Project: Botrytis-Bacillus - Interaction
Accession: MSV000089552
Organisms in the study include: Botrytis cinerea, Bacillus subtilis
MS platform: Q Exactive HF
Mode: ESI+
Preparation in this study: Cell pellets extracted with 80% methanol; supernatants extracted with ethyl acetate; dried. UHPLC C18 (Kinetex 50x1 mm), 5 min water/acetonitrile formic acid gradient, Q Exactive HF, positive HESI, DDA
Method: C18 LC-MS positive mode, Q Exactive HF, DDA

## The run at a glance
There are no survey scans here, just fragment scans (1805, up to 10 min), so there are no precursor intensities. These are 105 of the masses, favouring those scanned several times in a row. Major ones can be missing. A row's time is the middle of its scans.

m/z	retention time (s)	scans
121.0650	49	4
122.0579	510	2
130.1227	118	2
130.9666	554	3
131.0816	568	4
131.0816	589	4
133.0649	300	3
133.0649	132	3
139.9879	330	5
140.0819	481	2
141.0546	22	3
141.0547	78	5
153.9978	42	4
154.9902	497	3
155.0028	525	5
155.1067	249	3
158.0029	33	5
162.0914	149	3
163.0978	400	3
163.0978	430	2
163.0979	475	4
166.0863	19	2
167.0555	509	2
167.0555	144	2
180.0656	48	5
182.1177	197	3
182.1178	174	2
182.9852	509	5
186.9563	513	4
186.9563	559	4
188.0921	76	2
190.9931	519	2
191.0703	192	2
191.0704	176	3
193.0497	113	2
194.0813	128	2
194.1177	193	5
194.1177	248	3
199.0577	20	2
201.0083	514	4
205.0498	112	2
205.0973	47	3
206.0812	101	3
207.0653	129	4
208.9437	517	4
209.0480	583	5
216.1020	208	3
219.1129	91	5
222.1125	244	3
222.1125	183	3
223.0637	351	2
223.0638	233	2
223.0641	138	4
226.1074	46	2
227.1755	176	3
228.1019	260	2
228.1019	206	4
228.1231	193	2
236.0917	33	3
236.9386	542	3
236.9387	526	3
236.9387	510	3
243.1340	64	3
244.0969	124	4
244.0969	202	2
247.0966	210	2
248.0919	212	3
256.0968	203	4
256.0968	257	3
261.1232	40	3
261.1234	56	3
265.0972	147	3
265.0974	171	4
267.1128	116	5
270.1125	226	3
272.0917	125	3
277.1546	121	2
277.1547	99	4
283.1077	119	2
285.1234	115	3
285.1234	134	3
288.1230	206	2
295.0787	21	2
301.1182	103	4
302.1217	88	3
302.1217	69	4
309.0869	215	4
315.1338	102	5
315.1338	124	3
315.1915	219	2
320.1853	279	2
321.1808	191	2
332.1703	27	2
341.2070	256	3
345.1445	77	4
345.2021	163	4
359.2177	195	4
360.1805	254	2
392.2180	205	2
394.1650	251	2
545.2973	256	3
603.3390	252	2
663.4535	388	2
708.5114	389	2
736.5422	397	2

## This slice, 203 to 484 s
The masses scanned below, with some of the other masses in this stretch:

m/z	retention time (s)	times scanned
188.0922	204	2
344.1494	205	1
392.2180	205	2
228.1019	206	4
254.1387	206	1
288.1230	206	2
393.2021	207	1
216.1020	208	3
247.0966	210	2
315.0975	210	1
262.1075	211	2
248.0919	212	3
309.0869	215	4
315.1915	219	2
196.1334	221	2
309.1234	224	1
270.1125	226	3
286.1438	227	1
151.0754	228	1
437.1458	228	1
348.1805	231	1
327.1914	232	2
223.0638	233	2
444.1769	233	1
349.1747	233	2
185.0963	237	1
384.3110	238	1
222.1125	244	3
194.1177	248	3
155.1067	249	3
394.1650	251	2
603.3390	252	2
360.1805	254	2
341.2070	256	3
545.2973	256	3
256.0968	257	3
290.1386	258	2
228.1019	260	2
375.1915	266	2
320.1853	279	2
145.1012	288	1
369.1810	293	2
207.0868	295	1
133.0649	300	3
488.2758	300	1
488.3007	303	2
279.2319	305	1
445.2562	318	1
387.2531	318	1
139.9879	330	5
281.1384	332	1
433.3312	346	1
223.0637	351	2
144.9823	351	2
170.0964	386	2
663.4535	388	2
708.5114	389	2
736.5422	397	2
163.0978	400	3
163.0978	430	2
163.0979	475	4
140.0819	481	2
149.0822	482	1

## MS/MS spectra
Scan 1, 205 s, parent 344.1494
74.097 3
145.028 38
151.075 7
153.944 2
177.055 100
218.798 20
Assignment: Ion formula C19H22NO5+; adduct and structure open. Likely class: Cinnamic acids and derivatives.
Peak formulas, by exact mass:
177.055 C10H9O3+
151.075 C9H11O2+
145.028 C9H5O2+

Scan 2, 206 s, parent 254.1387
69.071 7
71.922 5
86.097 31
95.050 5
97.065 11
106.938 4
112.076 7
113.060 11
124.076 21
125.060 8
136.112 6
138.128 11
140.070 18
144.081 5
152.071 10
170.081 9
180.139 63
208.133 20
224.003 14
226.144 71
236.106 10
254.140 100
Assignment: Ion formula C13H20NO4+; adduct and structure open. Likely class: Carboxylic acids and derivatives.
Peak formulas, by exact mass:
254.140 precursor
226.144 C12H20NO3+
208.133 C12H18NO2+
180.139 C11H18NO+
170.081 C8H12NO3+
152.071 C8H10NO2+
144.081 C10H10N+
140.070 C7H10NO2+
138.128 C9H16N+
136.112 C9H14N+
125.060 C7H9O2+
124.076 C7H10NO+
113.060 C6H9O2+
112.076 C6H10NO+
97.065 C6H9O+
95.050 C6H7O+
86.097 C5H12N+
69.071 C5H9+

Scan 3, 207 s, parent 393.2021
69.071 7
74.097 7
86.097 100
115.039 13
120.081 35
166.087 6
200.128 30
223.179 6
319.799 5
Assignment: C20H29N2O6+; most likely C20H28N2O6 as [M+H]+. No structure assigned. Likely class: Carboxylic acids and derivatives.
Peak formulas, by exact mass:
200.128 C10H18NO3+
166.087 C9H12NO2+
120.081 C8H10N+
115.039 C5H7O3+
86.097 C5H12N+
74.097 C4H12N+
69.071 C5H9+

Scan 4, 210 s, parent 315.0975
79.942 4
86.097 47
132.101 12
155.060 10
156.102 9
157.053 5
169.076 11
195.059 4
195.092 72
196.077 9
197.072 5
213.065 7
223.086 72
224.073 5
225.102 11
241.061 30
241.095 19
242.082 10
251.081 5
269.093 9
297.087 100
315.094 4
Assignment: C16H15N2O5+; most likely C16H14N2O5 as [M+H]+. No structure assigned.
Peak formulas, by exact mass:
297.087 C16H13N2O4+
269.093 C15H13N2O3+
251.081 C15H11N2O2+
242.082 C14H12NO3+
241.061 C13H9N2O3+
225.102 C14H13N2O+
223.086 C14H11N2O+
213.065 C12H9N2O2+
197.072 C12H9N2O+
195.092 C13H11N2+
169.076 C11H9N2+
155.060 C10H7N2+

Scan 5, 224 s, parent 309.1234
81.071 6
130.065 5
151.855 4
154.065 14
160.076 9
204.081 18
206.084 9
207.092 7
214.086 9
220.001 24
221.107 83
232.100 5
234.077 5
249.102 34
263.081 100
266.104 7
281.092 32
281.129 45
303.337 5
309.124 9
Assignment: C18H17N2O3+; most likely C18H16N2O3 as [M+H]+. No structure assigned.
Peak formulas, by exact mass:
309.124 precursor
281.129 C17H17N2O2+
281.092 C16H13N2O3+
263.081 C16H11N2O2+
249.102 C16H13N2O+
221.107 C15H13N2+
214.086 C13H12NO2+
207.092 C14H11N2+
204.081 C15H10N+
160.076 C10H10NO+
154.065 C11H8N+
130.065 C9H8N+
81.071 C6H9+

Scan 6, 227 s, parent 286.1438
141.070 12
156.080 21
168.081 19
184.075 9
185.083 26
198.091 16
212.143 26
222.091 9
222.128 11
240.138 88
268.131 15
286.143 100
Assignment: Ion formula C17H20NO3+; adduct and structure open.
Peak formulas, by exact mass:
286.143 precursor
240.138 C16H18NO+
222.128 C16H16N+
222.091 C15H12NO+
212.143 C15H18N+
185.083 C12H11NO+•
184.075 C12H10NO+
168.081 C12H10N+
156.080 C11H10N+
141.070 C11H9+

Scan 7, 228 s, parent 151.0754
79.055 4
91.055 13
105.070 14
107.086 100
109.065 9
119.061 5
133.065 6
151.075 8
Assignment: C9H11O2+; most likely C9H10O2 as [M+H]+. No structure assigned. Likely class: Benzene and substituted derivatives.
Peak formulas, by exact mass:
151.075 precursor
133.065 C9H9O+
109.065 C7H9O+
107.086 C8H11+
105.070 C8H9+
91.055 C7H7+
79.055 C6H7+
Structure candidates for C9H10O2 [M+H]+, most likely first:
3,4-Dimethylbenzoic acid, Cc1ccc(C(=O)O)cc1C, p=0.23
Hydrocinnamic acid, O=C(O)CCc1ccccc1, p=0.09
3,5-dimethylbenzoic acid, Cc1cc(C)cc(C(=O)O)c1, p=0.08
2,3-dimethylbenzoic acid, Cc1cccc(C(=O)O)c1C, p=0.07
2,4-dimethylbenzoic acid, Cc1ccc(C(=O)O)c(C)c1, p=0.05
other, p=0.48

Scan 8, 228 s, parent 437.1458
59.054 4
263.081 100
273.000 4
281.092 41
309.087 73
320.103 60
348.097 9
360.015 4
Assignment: C22H21N4O6+; most likely C22H20N4O6 as [M+H]+. No structure assigned.
Peak formulas, by exact mass:
309.087 C17H13N2O4+
281.092 C16H13N2O3+
263.081 C16H11N2O2+

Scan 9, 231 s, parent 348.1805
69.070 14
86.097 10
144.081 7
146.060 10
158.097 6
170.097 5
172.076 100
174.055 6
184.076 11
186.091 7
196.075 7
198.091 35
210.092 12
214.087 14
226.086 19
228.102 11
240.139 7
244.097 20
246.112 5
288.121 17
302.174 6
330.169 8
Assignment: Ion formula C19H26NO5+; adduct and structure open.
Peak formulas, by exact mass:
246.112 C14H16NO3+
244.097 C14H14NO3+
240.139 C16H18NO+
228.102 C14H14NO2+
214.087 C13H12NO2+
198.091 C13H12NO+
186.091 C12H12NO+
184.076 C12H10NO+
174.055 C10H8NO2+
172.076 C11H10NO+
170.097 C12H12N+
158.097 C11H12N+
146.060 C9H8NO+
144.081 C10H10N+
86.097 C5H12N+
69.070 C5H9+

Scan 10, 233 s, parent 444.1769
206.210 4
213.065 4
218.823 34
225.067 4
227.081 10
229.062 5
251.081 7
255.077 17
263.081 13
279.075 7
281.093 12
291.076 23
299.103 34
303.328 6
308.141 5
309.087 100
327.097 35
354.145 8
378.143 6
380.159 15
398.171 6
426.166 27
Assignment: C22H26N3O7+; most likely C22H25N3O7 as [M+H]+. No structure assigned. Likely class: Harmala alkaloids.
Peak formulas, by exact mass:
426.166 C22H24N3O6+
380.159 C18H24N2O7+•
354.145 C19H20N3O4+
327.097 C17H15N2O5+
309.087 C17H13N2O4+
308.141 C18H18N3O2+
299.103 C16H15N2O4+
281.093 C16H13N2O3+
263.081 C16H11N2O2+
255.077 C14H11N2O3+
251.081 C15H11N2O2+
229.062 C12H9N2O3+
225.067 C13H9N2O2+
213.065 C12H9N2O2+

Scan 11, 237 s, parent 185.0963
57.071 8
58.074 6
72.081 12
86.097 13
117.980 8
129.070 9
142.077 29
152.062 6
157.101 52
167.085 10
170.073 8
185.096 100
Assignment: Mass differences fit H2O to 167.085, CO to 157.101. Small ions: 129.070 C10H9+. Formula: undetermined. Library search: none.

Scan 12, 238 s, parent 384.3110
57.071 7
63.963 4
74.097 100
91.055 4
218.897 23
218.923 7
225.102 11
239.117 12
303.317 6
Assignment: Tentative composition C22H42NO4+.
Peak formulas, by exact mass:
74.097 C4H12N+
57.071 C4H9+

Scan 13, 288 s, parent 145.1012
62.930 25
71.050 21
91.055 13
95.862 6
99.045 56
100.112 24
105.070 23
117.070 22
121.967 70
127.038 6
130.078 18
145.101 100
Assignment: Tentative composition C11H13+. Possibly formed in the source. Some main peaks are unassigned, so the spectrum may be mixed.

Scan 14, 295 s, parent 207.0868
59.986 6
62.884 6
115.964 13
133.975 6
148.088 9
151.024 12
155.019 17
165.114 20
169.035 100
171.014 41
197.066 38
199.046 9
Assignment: Mass differences fit C4H8 to 151.024. Formula: undetermined. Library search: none.

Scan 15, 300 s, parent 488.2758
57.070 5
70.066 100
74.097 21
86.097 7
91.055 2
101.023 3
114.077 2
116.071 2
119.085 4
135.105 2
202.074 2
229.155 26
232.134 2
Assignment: Ion formula C26H38N3O6+; adduct and structure open.
Peak formulas, by exact mass:
229.155 C11H21N2O3+
119.085 C9H11+
86.097 C5H12N+
74.097 C4H12N+
70.066 C4H8N+
57.070 C4H9+

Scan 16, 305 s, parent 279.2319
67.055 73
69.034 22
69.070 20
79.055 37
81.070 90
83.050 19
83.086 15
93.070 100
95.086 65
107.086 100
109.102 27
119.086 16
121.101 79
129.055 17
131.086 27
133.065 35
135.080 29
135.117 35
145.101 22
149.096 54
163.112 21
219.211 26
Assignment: Ion formula C18H31O2+; adduct and structure open.
Peak formulas, by exact mass:
219.211 C16H27+
163.112 C11H15O+
149.096 C10H13O+
145.101 C11H13+
135.117 C10H15+
135.080 C9H11O+
133.065 C9H9O+
131.086 C10H11+
121.101 C9H13+
119.086 C9H11+
109.102 C8H13+
107.086 C8H11+
95.086 C7H11+
93.070 C7H9+
83.086 C6H11+
83.050 C5H7O+
81.070 C6H9+
79.055 C6H7+
69.070 C5H9+
69.034 C4H5O+
67.055 C5H7+

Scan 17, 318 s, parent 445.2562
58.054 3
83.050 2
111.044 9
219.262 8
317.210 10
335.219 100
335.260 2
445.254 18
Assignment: Tentative composition C24H38NaO6+.
Peak formulas, by exact mass:
445.254 precursor
335.219 C18H32NaO4+
317.210 C18H30NaO3+
111.044 C6H7O2+

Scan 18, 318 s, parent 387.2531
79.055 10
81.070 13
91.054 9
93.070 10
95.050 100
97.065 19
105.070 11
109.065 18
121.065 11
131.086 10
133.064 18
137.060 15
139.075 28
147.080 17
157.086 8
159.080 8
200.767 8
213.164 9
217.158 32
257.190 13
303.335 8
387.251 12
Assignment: Ion formula C24H35O4+; adduct and structure open.
Peak formulas, by exact mass:
387.251 precursor
257.190 C18H25O+
217.158 C15H21O+
213.164 C16H21+
157.086 C8H13O3+
147.080 C10H11O+
139.075 C8H11O2+
137.060 C8H9O2+
133.064 C9H9O+
131.086 C10H11+
121.065 C8H9O+
109.065 C7H9O+
105.070 C8H9+
97.065 C6H9O+
95.050 C6H7O+
93.070 C7H9+
91.054 C7H7+
81.070 C6H9+
79.055 C6H7+

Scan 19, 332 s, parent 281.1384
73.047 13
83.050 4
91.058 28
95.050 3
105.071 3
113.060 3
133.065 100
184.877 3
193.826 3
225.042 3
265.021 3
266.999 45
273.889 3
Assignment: Ion formula C15H21O5+; adduct and structure open. This scan alone may not settle the call.
Peak formulas, by exact mass:
133.065 C9H9O+
83.050 C5H7O+
Structure candidates, most likely first:
Cc1ccc(C2OC(CO)C(O)C(C(O)CO)O2)cc1C as [M+H-H2O]+, p=0.07
Cc1ccc(C2OCC3OCC(O)C(O)C3O2)cc1C as [M+H]+ (in silico), p=0.04
other, p=0.89

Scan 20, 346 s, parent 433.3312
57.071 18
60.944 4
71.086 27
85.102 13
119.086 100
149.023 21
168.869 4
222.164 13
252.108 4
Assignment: Ion formula C27H45O4+; adduct and structure open.
Peak formulas, by exact mass:
149.023 C8H5O3+
119.086 C9H11+
85.102 C6H13+
71.086 C5H11+
57.071 C4H9+

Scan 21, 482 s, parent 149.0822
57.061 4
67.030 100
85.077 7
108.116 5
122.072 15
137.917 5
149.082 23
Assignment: C7H9N4+; most likely C7H8N4 as [M+H]+. No structure assigned.
Peak formulas, by exact mass:
149.082 precursor
122.072 C6H8N3+
67.030 C3H3N2+
Structure candidates for C7H8N4 [M+H]+, most likely first:
6-amino-2-ethylpyrimidine-4-carbonitrile, CCc1nc(N)cc(C#N)n1, p=0.13
4-amino-2-ethylpyrimidine-5-carbonitrile, CCc1ncc(C#N)c(N)n1, p=0.07
4-ethylimidazo[1,5-a][1,3,5]triazine, CCc1ncnc2cncn12, p=0.05
other, p=0.75

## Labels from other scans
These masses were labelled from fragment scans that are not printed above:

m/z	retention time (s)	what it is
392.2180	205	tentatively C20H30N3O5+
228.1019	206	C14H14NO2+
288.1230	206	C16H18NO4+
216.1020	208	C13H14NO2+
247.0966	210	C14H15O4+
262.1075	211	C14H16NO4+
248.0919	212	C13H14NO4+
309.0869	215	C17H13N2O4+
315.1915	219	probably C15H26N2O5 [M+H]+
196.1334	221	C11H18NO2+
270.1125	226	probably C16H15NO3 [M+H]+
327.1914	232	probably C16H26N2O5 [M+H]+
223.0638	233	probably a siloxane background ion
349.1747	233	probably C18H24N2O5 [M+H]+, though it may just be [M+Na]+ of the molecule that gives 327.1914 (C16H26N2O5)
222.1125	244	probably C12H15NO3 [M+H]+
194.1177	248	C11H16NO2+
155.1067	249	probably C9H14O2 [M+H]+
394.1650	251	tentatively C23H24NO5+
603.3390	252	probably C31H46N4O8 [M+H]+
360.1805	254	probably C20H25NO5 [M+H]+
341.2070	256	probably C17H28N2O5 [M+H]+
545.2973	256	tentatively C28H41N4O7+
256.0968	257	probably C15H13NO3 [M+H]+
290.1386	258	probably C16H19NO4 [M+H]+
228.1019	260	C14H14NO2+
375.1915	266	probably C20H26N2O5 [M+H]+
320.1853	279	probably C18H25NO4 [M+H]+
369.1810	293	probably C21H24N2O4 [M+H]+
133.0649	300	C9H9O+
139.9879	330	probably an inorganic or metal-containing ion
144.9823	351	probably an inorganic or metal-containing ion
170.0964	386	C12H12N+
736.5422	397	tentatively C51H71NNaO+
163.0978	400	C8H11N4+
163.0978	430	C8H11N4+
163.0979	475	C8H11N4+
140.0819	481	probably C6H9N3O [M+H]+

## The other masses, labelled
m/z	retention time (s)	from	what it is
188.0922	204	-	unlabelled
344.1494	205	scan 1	C19H22NO5+
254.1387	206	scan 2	C13H20NO4+
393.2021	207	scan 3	probably C20H28N2O6 [M+H]+
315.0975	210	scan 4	probably C16H14N2O5 [M+H]+
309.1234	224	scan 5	probably C18H16N2O3 [M+H]+
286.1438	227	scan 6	C17H20NO3+
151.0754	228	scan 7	probably C9H10O2 [M+H]+
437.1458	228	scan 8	probably C22H20N4O6 [M+H]+
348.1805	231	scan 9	C19H26NO5+
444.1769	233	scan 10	probably C22H25N3O7 [M+H]+
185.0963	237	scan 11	unlabelled
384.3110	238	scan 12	tentatively C22H42NO4+
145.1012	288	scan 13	tentatively C11H13+ (the spectrum may be mixed)
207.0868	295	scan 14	unlabelled
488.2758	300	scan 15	C26H38N3O6+
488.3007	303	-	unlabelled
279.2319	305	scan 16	C18H31O2+
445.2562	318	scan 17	tentatively C24H38NaO6+
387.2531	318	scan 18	C24H35O4+
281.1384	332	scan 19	probably C15H21O5+
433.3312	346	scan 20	C27H45O4+
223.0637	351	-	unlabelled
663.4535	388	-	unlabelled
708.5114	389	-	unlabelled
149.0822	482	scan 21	probably C7H8N4 [M+H]+